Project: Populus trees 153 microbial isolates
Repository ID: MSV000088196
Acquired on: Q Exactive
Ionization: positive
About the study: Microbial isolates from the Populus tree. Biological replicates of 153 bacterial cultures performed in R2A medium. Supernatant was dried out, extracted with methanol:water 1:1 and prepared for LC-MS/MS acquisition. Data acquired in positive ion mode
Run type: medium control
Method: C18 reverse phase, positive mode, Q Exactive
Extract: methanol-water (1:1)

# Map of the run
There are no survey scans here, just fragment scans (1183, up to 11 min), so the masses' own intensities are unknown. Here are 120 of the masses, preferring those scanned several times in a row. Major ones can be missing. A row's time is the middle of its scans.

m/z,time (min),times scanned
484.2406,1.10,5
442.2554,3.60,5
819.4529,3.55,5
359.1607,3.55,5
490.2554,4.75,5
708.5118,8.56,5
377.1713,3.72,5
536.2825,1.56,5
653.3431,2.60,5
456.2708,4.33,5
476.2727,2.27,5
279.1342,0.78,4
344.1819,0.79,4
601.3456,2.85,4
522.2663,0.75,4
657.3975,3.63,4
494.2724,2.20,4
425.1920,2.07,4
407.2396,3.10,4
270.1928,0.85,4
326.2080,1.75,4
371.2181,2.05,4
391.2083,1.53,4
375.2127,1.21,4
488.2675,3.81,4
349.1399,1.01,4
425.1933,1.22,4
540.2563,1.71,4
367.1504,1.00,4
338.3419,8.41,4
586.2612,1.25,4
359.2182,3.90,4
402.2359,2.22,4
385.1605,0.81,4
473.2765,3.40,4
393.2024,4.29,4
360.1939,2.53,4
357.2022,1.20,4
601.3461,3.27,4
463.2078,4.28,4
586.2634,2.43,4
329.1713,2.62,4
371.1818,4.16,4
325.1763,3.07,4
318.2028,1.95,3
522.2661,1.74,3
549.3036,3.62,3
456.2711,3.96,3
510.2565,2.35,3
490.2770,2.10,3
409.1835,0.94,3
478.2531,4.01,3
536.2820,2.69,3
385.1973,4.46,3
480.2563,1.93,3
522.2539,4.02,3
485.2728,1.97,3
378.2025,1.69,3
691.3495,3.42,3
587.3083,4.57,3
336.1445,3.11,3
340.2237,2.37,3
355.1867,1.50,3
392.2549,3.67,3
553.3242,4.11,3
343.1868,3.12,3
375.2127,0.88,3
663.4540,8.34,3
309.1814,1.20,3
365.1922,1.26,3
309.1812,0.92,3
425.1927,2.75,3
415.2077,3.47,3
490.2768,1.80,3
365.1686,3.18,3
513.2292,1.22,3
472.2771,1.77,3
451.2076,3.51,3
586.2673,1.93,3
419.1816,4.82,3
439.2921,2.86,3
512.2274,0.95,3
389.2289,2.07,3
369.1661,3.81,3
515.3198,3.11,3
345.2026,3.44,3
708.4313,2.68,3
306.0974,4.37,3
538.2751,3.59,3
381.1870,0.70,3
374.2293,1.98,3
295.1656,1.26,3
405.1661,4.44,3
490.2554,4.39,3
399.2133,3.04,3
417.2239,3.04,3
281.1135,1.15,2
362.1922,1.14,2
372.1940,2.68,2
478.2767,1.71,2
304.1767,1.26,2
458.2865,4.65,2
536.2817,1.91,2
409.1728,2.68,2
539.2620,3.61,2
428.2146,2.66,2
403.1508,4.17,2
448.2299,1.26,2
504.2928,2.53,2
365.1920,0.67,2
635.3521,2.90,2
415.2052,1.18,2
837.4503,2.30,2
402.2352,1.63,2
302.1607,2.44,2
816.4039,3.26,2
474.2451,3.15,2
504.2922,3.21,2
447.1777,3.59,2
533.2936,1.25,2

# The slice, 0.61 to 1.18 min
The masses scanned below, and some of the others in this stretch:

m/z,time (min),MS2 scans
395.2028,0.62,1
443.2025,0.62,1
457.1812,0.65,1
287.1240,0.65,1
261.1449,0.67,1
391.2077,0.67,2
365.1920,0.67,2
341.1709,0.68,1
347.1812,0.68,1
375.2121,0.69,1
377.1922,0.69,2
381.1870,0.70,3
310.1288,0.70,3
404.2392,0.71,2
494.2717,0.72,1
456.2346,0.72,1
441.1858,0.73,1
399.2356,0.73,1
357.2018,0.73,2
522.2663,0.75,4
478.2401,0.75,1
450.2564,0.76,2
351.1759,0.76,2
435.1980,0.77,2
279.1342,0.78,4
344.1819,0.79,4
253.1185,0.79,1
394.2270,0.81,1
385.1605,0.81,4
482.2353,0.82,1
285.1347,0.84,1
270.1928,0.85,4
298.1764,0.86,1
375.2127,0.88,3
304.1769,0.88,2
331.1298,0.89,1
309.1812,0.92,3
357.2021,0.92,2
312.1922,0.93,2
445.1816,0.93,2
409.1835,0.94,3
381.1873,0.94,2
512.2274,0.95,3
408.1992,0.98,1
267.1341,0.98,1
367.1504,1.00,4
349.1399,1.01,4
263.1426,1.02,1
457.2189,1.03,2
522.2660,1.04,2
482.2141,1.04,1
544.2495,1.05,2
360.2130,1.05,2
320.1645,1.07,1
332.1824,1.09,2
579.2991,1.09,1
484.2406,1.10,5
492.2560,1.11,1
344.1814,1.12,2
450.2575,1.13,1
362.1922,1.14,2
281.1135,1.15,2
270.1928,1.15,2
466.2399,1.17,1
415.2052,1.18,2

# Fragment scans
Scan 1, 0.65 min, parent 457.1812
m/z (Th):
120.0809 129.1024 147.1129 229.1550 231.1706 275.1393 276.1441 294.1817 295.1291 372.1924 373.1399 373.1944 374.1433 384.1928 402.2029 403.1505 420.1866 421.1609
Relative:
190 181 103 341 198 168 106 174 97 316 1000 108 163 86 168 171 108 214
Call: Mass differences fit 2 H2O to 421.1609, 3 H2O to 403.1505. By mass alone: 147.1129 C6H15N2O2+.

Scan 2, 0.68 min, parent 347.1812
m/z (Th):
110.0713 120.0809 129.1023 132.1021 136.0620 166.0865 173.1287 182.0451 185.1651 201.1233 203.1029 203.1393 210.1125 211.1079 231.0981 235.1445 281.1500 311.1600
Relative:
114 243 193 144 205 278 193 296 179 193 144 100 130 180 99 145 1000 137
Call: Tentative composition C15H27N2O7+. A better scan would help confirm this.
Annotated peaks: 132.1021: C6H14NO2+ | 166.0865: C9H12NO2+ | 173.1287: C8H17N2O2+ | 182.0451: C8H8NO4+ | 185.1651: C10H21N2O+ | 201.1233: C9H17N2O3+ | 203.1029: C8H15N2O4+ | 203.1393: C9H19N2O3+ | 210.1125: C11H16NO3+ | 211.1079: C10H15N2O3+ | 231.0981: C9H15N2O5+ | 235.1445: C13H19N2O2+ | 281.1500: C14H21N2O4+ | 311.1600: C15H23N2O5+ (loss of 2 H2O)

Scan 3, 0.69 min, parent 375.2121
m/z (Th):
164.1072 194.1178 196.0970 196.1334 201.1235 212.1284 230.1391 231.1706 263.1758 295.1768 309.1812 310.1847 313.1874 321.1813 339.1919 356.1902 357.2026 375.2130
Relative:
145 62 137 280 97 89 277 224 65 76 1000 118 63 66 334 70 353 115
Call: Likely formula C17H30N2O7 ([M+H]+, ion C17H31N2O7+).
Annotated peaks: 164.1072: C10H14NO+ | 194.1178: C11H16NO2+ | 196.0970: C10H14NO3+ | 196.1334: C11H18NO2+ | 201.1235: C9H17N2O3+ | 212.1284: C11H18NO3+ | 230.1391: C11H20NO4+ | 231.1706: C11H23N2O3+ | 263.1758: C15H23N2O2+ | 309.1812: C16H25N2O4+ | 321.1813: C17H25N2O4+ (loss of 3 H2O) | 339.1919: C17H27N2O5+ (loss of 2 H2O) | 357.2026: C17H29N2O6+ (loss of H2O) | 375.2130: C17H31N2O7+ (precursor)

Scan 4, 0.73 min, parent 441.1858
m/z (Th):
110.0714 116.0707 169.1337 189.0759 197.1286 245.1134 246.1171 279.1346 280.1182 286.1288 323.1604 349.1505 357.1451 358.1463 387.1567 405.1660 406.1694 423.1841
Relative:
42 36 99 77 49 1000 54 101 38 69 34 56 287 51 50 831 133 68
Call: Likely formula C20H28N2O9 ([M+H]+, ion C20H29N2O9+). A better scan would help confirm this.
Annotated peaks: 169.1337: C9H17N2O+ | 189.0759: C8H13O5+ | 197.1286: C10H17N2O2+ | 245.1134: C10H17N2O5+ | 279.1346: C14H19N2O4+ | 286.1288: C13H20NO6+ | 349.1505: C15H25O9+ (loss of C5H4N2) | 357.1451: C19H21N2O5+ | 387.1567: C20H23N2O6+ (loss of 3 H2O) | 405.1660: C20H25N2O7+ (loss of 2 H2O)

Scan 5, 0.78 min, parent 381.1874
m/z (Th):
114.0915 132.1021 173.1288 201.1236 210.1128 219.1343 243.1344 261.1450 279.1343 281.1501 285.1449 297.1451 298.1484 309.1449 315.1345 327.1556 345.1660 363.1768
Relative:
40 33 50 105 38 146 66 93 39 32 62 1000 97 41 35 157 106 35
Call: Likely formula C15H28N2O9 ([M+H]+, ion C15H29N2O9+).
Annotated peaks: 173.1288: C8H17N2O2+ | 201.1236: C9H17N2O3+ | 219.1343: C9H19N2O4+ | 243.1344: C11H19N2O4+ | 261.1450: C11H21N2O5+ | 285.1449: C13H21N2O5+ | 297.1451: C14H21N2O5+ | 309.1449: C15H21N2O5+ | 327.1556: C15H23N2O6+ (loss of 3 H2O) | 345.1660: C15H25N2O7+ (loss of 2 H2O)

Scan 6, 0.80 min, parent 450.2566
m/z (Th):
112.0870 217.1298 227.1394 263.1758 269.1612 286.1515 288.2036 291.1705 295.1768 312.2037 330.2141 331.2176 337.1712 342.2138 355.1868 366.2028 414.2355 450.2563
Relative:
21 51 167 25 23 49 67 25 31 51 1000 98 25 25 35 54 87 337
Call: No confident match or formula.

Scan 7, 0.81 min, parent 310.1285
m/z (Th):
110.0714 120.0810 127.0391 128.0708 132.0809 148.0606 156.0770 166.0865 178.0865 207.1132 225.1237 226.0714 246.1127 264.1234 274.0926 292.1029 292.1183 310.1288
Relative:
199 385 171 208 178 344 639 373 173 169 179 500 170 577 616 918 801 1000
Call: Likely formula C15H19NO6 ([M+H]+, ion C15H20NO6+).
Annotated peaks: 127.0391: C6H7O3+ | 128.0708: C6H10NO2+ | 132.0809: C9H10N+ | 148.0606: C5H10NO4+ | 166.0865: C9H12NO2+ | 178.0865: C10H12NO2+ | 226.0714: C10H12NO5+ (loss of C5H8O) | 246.1127: C14H16NO3+ (loss of CH2O2 + H2O) | 264.1234: C14H18NO4+ (loss of CH2O2) | 292.1183: C15H18NO5+ (loss of H2O) | 310.1288: C15H20NO6+ (precursor)

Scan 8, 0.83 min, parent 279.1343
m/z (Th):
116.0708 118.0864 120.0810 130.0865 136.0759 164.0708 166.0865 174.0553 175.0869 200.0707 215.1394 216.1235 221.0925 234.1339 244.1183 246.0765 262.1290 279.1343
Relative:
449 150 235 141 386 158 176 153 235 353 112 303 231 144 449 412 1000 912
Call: Likely formula C14H18N2O4 ([M+H]+, ion C14H19N2O4+). Class: Carboxylic acids and derivatives. A better scan would help confirm this.
Structure candidates for C14H18N2O4 [M+H]+, most likely first: prolyltyrosine, O=C(O)C(Cc1ccc(O)cc1)NC(=O)C1CCCN1 (23%) | tyrosyl-proline, NC(Cc1ccc(O)cc1)C(=O)N1CCCC1C(=O)O (19%) | other (58%)
Annotated peaks: 116.0708: C5H10NO2+ | 118.0864: C5H12NO2+ | 130.0865: C6H12NO2+ | 136.0759: C8H10NO+ | 164.0708: C9H10NO2+ | 166.0865: C9H12NO2+ | 174.0553: C10H8NO2+ | 175.0869: C10H11N2O+ | 200.0707: C12H10NO2+ | 221.0925: C11H13N2O3+ (loss of C3H6O) | 279.1343: C14H19N2O4+ (precursor)

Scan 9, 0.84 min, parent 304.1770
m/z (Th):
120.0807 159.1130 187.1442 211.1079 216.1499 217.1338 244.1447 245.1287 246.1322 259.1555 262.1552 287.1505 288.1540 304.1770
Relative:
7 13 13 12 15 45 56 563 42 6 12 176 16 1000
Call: [M+H]+ of C15H21N5O2; a weak lead is N=C(N)NCCCC1NC(=O)C(Cc2ccccc2)NC1=O or something close to it. Class: Carboxylic acids and derivatives.
Annotated peaks: 217.1338: C13H17N2O+ (loss of C2H5N3O) | 244.1447: C14H18N3O+ (loss of CH4N2O) | 245.1287: C14H17N2O2+ (loss of CH5N3) | 287.1505: C15H19N4O2+ (loss of NH3) | 304.1770: C15H22N5O2+ (precursor)

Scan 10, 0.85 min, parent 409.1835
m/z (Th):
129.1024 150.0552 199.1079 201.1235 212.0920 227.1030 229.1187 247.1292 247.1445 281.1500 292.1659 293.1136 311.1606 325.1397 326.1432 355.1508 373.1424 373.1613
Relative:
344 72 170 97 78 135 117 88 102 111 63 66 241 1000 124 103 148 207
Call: Likely formula C16H28N2O10 ([M+H]+, ion C16H29N2O10+).
Annotated peaks: 150.0552: C8H8NO2+ | 199.1079: C9H15N2O3+ | 201.1235: C9H17N2O3+ | 212.0920: C10H14NO4+ | 227.1030: C10H15N2O4+ | 229.1187: C10H17N2O4+ | 247.1292: C10H19N2O5+ | 247.1445: C14H19N2O2+ | 281.1500: C14H21N2O4+ | 293.1136: C14H17N2O5+ | 311.1606: C15H23N2O5+ | 325.1397: C15H21N2O6+ | 355.1508: C16H23N2O7+ (loss of 3 H2O) | 373.1613: C16H25N2O8+ (loss of 2 H2O)

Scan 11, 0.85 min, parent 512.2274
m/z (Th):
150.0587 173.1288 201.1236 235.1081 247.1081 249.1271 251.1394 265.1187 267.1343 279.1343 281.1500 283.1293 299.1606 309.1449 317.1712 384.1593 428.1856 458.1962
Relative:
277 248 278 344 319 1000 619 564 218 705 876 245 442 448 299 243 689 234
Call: Mass differences fit 3 H2O to 458.1962. By mass alone: 173.1288 C8H17N2O2+.

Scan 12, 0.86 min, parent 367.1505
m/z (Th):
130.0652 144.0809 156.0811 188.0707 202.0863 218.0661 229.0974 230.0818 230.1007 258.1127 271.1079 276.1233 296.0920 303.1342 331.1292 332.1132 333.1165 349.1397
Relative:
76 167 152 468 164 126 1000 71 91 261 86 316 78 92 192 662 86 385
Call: Likely 1-beta-D-Glucopyranosyl-L-tryptophan, NC(Cc1cn(C2OC(CO)C(O)C(O)C2O)c2ccccc12)C(=O)O or a close isomer (C17H22N2O7, [M+H]+).
Annotated peaks: 130.0652: C9H8N+ | 144.0809: C10H10N+ | 156.0811: C11H10N+ | 188.0707: C11H10NO2+ | 202.0863: C12H12NO2+ | 218.0661: C8H12NO6+ | 229.0974: C13H13N2O2+ | 230.0818: C13H12NO3+ | 258.1127: C15H16NO3+ | 271.1079: C15H15N2O3+ | 276.1233: C15H18NO4+ (loss of C2H5NO3) | 296.0920: C17H14NO4+ | 303.1342: C16H19N2O4+ (loss of CH2O2 + H2O) | 331.1292: C17H19N2O5+ (loss of 2 H2O) | 332.1132: C17H18NO6+ (loss of H2O + NH3) | 349.1397: C17H21N2O6+ (loss of H2O)

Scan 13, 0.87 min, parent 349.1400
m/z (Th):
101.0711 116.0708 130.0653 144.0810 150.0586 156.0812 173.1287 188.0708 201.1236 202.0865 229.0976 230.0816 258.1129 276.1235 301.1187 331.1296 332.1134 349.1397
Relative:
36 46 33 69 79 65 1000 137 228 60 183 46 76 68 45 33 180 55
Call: Ion formula C17H21N2O6+; adduct and structure open.

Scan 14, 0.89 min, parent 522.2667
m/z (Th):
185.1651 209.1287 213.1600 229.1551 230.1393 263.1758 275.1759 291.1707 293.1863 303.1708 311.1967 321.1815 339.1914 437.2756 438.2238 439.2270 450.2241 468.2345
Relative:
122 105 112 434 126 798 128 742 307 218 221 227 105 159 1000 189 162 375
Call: Mass differences fit 3 H2O to 468.2345.

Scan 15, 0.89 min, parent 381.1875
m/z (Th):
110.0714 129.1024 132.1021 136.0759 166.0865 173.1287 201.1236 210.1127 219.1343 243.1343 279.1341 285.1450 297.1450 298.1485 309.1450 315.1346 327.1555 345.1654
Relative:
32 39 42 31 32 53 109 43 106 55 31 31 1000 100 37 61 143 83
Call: Likely formula C15H28N2O9 ([M+H]+, ion C15H29N2O9+).
Annotated peaks: 132.1021: C6H14NO2+ | 173.1287: C8H17N2O2+ | 201.1236: C9H17N2O3+ | 219.1343: C9H19N2O4+ | 243.1343: C11H19N2O4+ | 297.1450: C14H21N2O5+ | 327.1555: C15H23N2O6+ (loss of 3 H2O) | 345.1654: C15H25N2O7+ (loss of 2 H2O)

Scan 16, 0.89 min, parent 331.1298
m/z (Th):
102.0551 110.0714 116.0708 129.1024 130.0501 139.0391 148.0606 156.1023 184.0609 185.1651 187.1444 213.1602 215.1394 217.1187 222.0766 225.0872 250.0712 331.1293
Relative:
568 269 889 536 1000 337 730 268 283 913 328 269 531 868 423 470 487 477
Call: By mass alone: 156.1023 C8H14NO2+, 148.0606 C5H10NO4+, 139.0391 C7H7O3+, 130.0501 C5H8NO3+, 116.0708 C5H10NO2+, 110.0714 C5H8N3+, 102.0551 C4H8NO2+. Often a marker: 110.0714 (histidine immonium); isomers are possible.

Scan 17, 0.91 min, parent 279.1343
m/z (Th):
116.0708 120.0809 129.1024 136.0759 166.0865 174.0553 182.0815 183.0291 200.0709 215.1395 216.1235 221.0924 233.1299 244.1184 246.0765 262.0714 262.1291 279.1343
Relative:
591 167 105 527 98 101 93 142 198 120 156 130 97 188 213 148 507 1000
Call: Likely formula C14H18N2O4 ([M+H]+, ion C14H19N2O4+). Class: Carboxylic acids and derivatives. A better scan would help confirm this.
Structure candidates for C14H18N2O4 [M+H]+, most likely first: prolyltyrosine, O=C(O)C(Cc1ccc(O)cc1)NC(=O)C1CCCN1 (23%) | tyrosyl-proline, NC(Cc1ccc(O)cc1)C(=O)N1CCCC1C(=O)O (19%) | other (58%)
Annotated peaks: 116.0708: C5H10NO2+ | 136.0759: C8H10NO+ | 166.0865: C9H12NO2+ | 174.0553: C10H8NO2+ | 182.0815: C9H12NO3+ (loss of C5H7NO) | 200.0709: C12H10NO2+ | 221.0924: C11H13N2O3+ (loss of C3H6O) | 279.1343: C14H19N2O4+ (precursor)

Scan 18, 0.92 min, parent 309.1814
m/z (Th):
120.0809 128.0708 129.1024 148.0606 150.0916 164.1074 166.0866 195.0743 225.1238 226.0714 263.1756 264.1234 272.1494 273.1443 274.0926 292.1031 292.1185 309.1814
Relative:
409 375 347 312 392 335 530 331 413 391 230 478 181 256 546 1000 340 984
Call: Tentative composition C16H25N2O4+. A better scan would help confirm this.
Annotated peaks: 128.0708: C6H10NO2+ | 148.0606: C5H10NO4+ | 150.0916: C9H12NO+ | 164.1074: C10H14NO+ | 166.0866: C9H12NO2+ | 225.1238: C11H17N2O3+ (loss of C5H8O) | 263.1756: C15H23N2O2+ (loss of CH2O2) | 264.1234: C14H18NO4+ (loss of C2H7N) | 309.1814: C16H25N2O4+ (precursor)

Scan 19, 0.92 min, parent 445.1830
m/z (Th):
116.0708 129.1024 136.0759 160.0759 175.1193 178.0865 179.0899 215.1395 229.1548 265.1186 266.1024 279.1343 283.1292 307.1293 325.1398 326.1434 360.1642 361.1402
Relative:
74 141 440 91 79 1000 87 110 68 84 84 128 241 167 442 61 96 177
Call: Likely formula C19H28N2O10 ([M+H]+, ion C19H29N2O10+).
Annotated peaks: 116.0708: C5H10NO2+ | 136.0759: C8H10NO+ | 160.0759: C10H10NO+ | 178.0865: C10H12NO2+ | 215.1395: C10H19N2O3+ | 229.1548: C11H21N2O3+ | 265.1186: C13H17N2O4+ | 266.1024: C13H16NO5+ | 279.1343: C14H19N2O4+ | 283.1292: C13H19N2O5+ | 307.1293: C15H19N2O5+ | 325.1398: C15H21N2O6+ | 360.1642: C16H26NO8+ (loss of C3H3NO2) | 361.1402: C18H21N2O6+

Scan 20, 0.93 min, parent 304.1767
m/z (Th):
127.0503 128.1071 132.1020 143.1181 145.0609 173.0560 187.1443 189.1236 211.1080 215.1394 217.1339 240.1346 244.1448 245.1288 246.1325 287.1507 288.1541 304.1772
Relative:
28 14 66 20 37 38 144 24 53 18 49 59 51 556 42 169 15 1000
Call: [M+H]+ of C15H21N5O2; a weak lead is N=C(N)NCCCC1NC(=O)C(Cc2ccccc2)NC1=O or something close to it. Class: Carboxylic acids and derivatives.
Annotated peaks: 127.0503: C5H7N2O2+ | 132.1020: C6H14NO2+ | 187.1443: C9H19N2O2+ | 217.1339: C13H17N2O+ (loss of C2H5N3O) | 244.1448: C14H18N3O+ (loss of CH4N2O) | 245.1288: C14H17N2O2+ (loss of CH5N3) | 287.1507: C15H19N4O2+ (loss of NH3) | 304.1772: C15H22N5O2+ (precursor)

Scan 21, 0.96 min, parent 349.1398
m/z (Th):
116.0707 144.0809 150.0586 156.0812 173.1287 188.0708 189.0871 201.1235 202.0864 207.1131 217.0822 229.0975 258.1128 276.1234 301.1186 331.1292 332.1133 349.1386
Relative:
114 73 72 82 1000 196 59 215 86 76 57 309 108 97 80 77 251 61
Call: Ion formula C17H21N2O6+; adduct and structure open.
Annotated peaks: 116.0707: C5H10NO2+ | 144.0809: C10H10N+ | 156.0812: C11H10N+ | 188.0708: C11H10NO2+ | 189.0871: C7H13N2O4+ | 201.1235: C9H17N2O3+ | 202.0864: C12H12NO2+ | 207.1131: C11H15N2O2+ | 217.0822: C8H13N2O5+ | 229.0975: C13H13N2O2+ | 258.1128: C15H16NO3+ (loss of C2H5NO3) | 276.1234: C15H18NO4+ (loss of C2H3NO2) | 301.1186: C16H17N2O4+ (loss of CH4O2) | 331.1292: C17H19N2O5+ (loss of H2O) | 332.1133: C17H18NO6+ (loss of NH3) | 349.1386: C17H21N2O6+ (precursor)

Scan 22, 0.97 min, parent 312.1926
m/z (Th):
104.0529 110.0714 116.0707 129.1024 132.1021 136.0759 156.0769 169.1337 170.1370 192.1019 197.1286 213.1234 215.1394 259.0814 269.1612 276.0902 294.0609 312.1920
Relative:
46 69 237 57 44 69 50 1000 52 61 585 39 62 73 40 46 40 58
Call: [M+H]+ of C15H25N3O4; a weak lead is Pro-Val-Pro, CC(C)C(NC(=O)C1CCCN1)C(=O)N1CCCC1C(=O)O or something close to it. Class: Carboxylic acids and derivatives.
Structure candidates for C15H25N3O4 [M+H]+, most likely first: Pro-Val-Pro, CC(C)C(NC(=O)C1CCCN1)C(=O)N1CCCC1C(=O)O (41%) | Val-pro-pro, CC(C)C(N)C(=O)N1CCCC1C(=O)N1CCCC1C(=O)O (11%) | other (48%)
Annotated peaks: 110.0714: C5H8N3+ | 116.0707: C5H10NO2+ | 132.1021: C6H14NO2+ | 136.0759: C8H10NO+ | 156.0769: C6H10N3O2+ | 169.1337: C9H17N2O+ | 192.1019: C11H14NO2+ | 197.1286: C10H17N2O2+ | 215.1394: C10H19N2O3+ (loss of C5H7NO) | 312.1920: C15H26N3O4+ (precursor)

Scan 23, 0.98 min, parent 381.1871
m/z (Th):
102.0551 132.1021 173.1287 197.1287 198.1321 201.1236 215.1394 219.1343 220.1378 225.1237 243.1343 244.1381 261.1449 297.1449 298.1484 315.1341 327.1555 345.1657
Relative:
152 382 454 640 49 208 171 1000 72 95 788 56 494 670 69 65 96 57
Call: Likely formula C15H28N2O9 ([M+H]+, ion C15H29N2O9+). Class: Carboxylic acids and derivatives.
Annotated peaks: 102.0551: C4H8NO2+ | 132.1021: C6H14NO2+ | 173.1287: C8H17N2O2+ | 197.1287: C10H17N2O2+ | 201.1236: C9H17N2O3+ | 215.1394: C10H19N2O3+ | 219.1343: C9H19N2O4+ | 243.1343: C11H19N2O4+ | 261.1449: C11H21N2O5+ | 297.1449: C14H21N2O5+ | 327.1555: C15H23N2O6+ (loss of 3 H2O) | 345.1657: C15H25N2O7+ (loss of 2 H2O)

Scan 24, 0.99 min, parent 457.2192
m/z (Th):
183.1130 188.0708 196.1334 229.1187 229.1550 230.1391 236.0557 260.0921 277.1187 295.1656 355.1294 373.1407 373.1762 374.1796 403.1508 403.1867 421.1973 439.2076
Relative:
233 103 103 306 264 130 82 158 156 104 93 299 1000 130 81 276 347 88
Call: Mass differences fit 2 H2O to 421.1973, 3 H2O to 403.1867, C6H10O5 to 295.1656. Tentative formulas, best first: C21H33N2O9+, score 0.36.

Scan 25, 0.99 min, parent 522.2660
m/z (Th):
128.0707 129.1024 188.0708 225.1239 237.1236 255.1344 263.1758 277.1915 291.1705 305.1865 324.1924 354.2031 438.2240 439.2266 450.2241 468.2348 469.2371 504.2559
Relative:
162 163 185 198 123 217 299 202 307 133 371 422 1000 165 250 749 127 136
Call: Mass differences fit H2O to 504.2559, 3 H2O to 468.2348. By mass alone: 128.0707 C6H10NO2+.

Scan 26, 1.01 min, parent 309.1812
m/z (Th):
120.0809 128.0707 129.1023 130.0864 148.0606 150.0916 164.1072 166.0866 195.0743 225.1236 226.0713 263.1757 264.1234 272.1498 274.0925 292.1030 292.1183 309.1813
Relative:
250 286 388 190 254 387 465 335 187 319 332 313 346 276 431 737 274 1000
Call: Likely formula C16H24N2O4 ([M+H]+, ion C16H25N2O4+). A better scan would help confirm this.
Annotated peaks: 128.0707: C6H10NO2+ | 130.0864: C6H12NO2+ | 148.0606: C5H10NO4+ | 150.0916: C9H12NO+ | 164.1072: C10H14NO+ | 166.0866: C9H12NO2+ | 225.1236: C11H17N2O3+ (loss of C5H8O) | 263.1757: C15H23N2O2+ (loss of CH2O2) | 264.1234: C14H18NO4+ (loss of C2H7N) | 309.1813: C16H25N2O4+ (precursor)

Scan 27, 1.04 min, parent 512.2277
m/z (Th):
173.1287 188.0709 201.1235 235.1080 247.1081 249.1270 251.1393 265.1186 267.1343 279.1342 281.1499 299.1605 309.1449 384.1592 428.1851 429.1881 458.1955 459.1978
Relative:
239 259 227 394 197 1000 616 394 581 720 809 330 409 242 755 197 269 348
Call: Mass differences fit 3 H2O to 458.1955. By mass alone: 173.1287 C8H17N2O2+.

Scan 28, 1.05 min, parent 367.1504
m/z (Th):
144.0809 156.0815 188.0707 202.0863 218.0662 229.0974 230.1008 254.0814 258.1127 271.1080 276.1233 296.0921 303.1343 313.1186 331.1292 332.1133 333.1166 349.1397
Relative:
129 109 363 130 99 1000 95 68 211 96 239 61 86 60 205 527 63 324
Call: Likely 1-beta-D-Glucopyranosyl-L-tryptophan, NC(Cc1cn(C2OC(CO)C(O)C(O)C2O)c2ccccc12)C(=O)O or a close isomer (C17H22N2O7, [M+H]+).
Annotated peaks: 144.0809: C10H10N+ | 156.0815: C11H10N+ | 188.0707: C11H10NO2+ | 202.0863: C12H12NO2+ | 218.0662: C8H12NO6+ | 229.0974: C13H13N2O2+ | 254.0814: C15H12NO3+ | 258.1127: C15H16NO3+ | 271.1080: C15H15N2O3+ | 276.1233: C15H18NO4+ (loss of C2H5NO3) | 296.0921: C17H14NO4+ | 303.1343: C16H19N2O4+ (loss of CH2O2 + H2O) | 313.1186: C17H17N2O4+ (loss of 3 H2O) | 331.1292: C17H19N2O5+ (loss of 2 H2O) | 332.1133: C17H18NO6+ (loss of H2O + NH3) | 349.1397: C17H21N2O6+ (loss of H2O)

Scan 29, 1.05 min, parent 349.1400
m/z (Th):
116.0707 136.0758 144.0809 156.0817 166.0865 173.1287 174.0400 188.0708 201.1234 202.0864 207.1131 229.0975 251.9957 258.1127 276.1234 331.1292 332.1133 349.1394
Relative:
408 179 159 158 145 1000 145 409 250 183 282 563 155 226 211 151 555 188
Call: Likely formula C17H20N2O6 ([M+H]+, ion C17H21N2O6+).
Structure candidates for C17H20N2O6 [M+H]+, most likely first: O=C(O)CCCC(NC(Cc1c[nH]c2ccccc12)C(=O)O)C(=O)O (18%) | other (82%)
Annotated peaks: 116.0707: C5H10NO2+ | 136.0758: C8H10NO+ | 144.0809: C10H10N+ | 156.0817: C11H10N+ | 166.0865: C9H12NO2+ | 174.0400: C6H8NO5+ | 188.0708: C11H10NO2+ | 201.1234: C9H17N2O3+ | 202.0864: C12H12NO2+ | 207.1131: C11H15N2O2+ | 229.0975: C13H13N2O2+ | 258.1127: C15H16NO3+ (loss of C2H5NO3) | 276.1234: C15H18NO4+ (loss of C2H3NO2) | 331.1292: C17H19N2O5+ (loss of H2O) | 332.1133: C17H18NO6+ (loss of NH3) | 349.1394: C17H21N2O6+ (precursor)

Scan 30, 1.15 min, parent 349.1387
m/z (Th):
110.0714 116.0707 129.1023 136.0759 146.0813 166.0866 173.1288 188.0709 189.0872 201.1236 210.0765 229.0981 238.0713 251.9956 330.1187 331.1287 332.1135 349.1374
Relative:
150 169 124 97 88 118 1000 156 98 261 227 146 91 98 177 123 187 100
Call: Ion formula C17H21N2O6+; adduct and structure open.
Annotated peaks: 116.0707: C5H10NO2+ | 136.0759: C8H10NO+ | 146.0813: C6H12NO3+ | 166.0866: C9H12NO2+ | 188.0709: C11H10NO2+ | 189.0872: C7H13N2O4+ | 201.1236: C9H17N2O3+ | 210.0765: C10H12NO4+ | 229.0981: C13H13N2O2+ | 238.0713: C11H12NO5+ | 331.1287: C17H19N2O5+ (loss of H2O) | 332.1135: C17H18NO6+ (loss of NH3) | 349.1374: C17H21N2O6+ (precursor)

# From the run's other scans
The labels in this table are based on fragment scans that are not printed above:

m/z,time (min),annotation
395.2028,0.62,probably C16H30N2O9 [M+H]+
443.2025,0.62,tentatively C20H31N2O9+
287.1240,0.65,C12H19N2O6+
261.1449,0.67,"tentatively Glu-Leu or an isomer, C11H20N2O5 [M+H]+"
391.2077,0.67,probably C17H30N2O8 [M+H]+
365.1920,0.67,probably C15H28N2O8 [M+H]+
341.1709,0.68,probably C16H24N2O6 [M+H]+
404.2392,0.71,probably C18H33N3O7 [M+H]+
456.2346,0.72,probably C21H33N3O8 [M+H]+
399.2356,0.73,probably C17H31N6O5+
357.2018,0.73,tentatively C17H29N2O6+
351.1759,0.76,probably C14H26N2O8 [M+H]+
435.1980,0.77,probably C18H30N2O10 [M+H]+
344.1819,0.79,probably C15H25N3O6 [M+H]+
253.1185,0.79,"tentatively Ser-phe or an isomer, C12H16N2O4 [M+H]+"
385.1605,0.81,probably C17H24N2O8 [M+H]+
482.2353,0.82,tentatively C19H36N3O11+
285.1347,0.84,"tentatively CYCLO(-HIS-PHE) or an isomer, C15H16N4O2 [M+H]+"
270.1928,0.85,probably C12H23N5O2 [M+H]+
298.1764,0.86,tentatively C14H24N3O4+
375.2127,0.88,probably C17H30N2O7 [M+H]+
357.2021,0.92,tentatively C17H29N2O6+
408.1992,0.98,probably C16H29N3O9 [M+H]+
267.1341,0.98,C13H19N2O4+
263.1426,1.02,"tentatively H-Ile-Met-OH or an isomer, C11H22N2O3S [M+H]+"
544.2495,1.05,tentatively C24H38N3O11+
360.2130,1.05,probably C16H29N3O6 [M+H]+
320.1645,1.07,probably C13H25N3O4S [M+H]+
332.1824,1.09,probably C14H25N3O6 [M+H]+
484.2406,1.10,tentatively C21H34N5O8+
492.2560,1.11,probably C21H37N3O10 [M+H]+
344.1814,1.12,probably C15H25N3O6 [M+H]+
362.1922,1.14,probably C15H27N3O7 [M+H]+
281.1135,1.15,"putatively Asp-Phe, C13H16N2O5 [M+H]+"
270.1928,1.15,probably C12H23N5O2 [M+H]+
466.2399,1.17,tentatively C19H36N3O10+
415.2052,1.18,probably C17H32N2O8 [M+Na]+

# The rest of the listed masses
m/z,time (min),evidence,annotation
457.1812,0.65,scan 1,no label
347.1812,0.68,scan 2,tentatively C15H27N2O7+
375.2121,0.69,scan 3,probably C17H30N2O7 [M+H]+
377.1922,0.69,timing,probably [M+H-H2O]+ of the molecule that gives 395.2028 (C16H30N2O9)
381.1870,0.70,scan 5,probably C15H28N2O9 [M+H]+
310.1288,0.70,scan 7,probably C15H19NO6 [M+H]+
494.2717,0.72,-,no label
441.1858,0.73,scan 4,probably C20H28N2O9 [M+H]+
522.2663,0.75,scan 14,no label
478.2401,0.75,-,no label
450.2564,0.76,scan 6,no label
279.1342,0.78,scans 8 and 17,probably C14H18N2O4 [M+H]+
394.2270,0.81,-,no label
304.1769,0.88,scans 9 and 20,"tentatively N=C(N)NCCCC1NC(=O)C(Cc2ccccc2)NC1=O or an isomer, C15H21N5O2 [M+H]+"
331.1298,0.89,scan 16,no label
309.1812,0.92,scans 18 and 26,probably C16H24N2O4 [M+H]+
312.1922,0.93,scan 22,"tentatively Pro-Val-Pro or an isomer, C15H25N3O4 [M+H]+"
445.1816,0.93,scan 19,probably C19H28N2O10 [M+H]+
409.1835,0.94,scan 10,probably C16H28N2O10 [M+H]+
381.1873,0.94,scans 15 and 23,probably C15H28N2O9 [M+H]+
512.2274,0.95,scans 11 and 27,no label
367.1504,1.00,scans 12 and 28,"likely 1-beta-D-Glucopyranosyl-L-tryptophan or an isomer, C17H22N2O7 [M+H]+"
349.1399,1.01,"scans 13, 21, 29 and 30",probably C17H20N2O6 [M+H]+
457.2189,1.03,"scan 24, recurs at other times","no label (perhaps background, or a peak's tail)"
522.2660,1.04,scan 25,no label
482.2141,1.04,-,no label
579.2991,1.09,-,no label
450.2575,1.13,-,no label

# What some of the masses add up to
- At 0.62 min, 2 masses probably come from one molecule, C16H30N2O9: 395.2028 [M+H]+ and 377.1922 [M+H-H2O]+.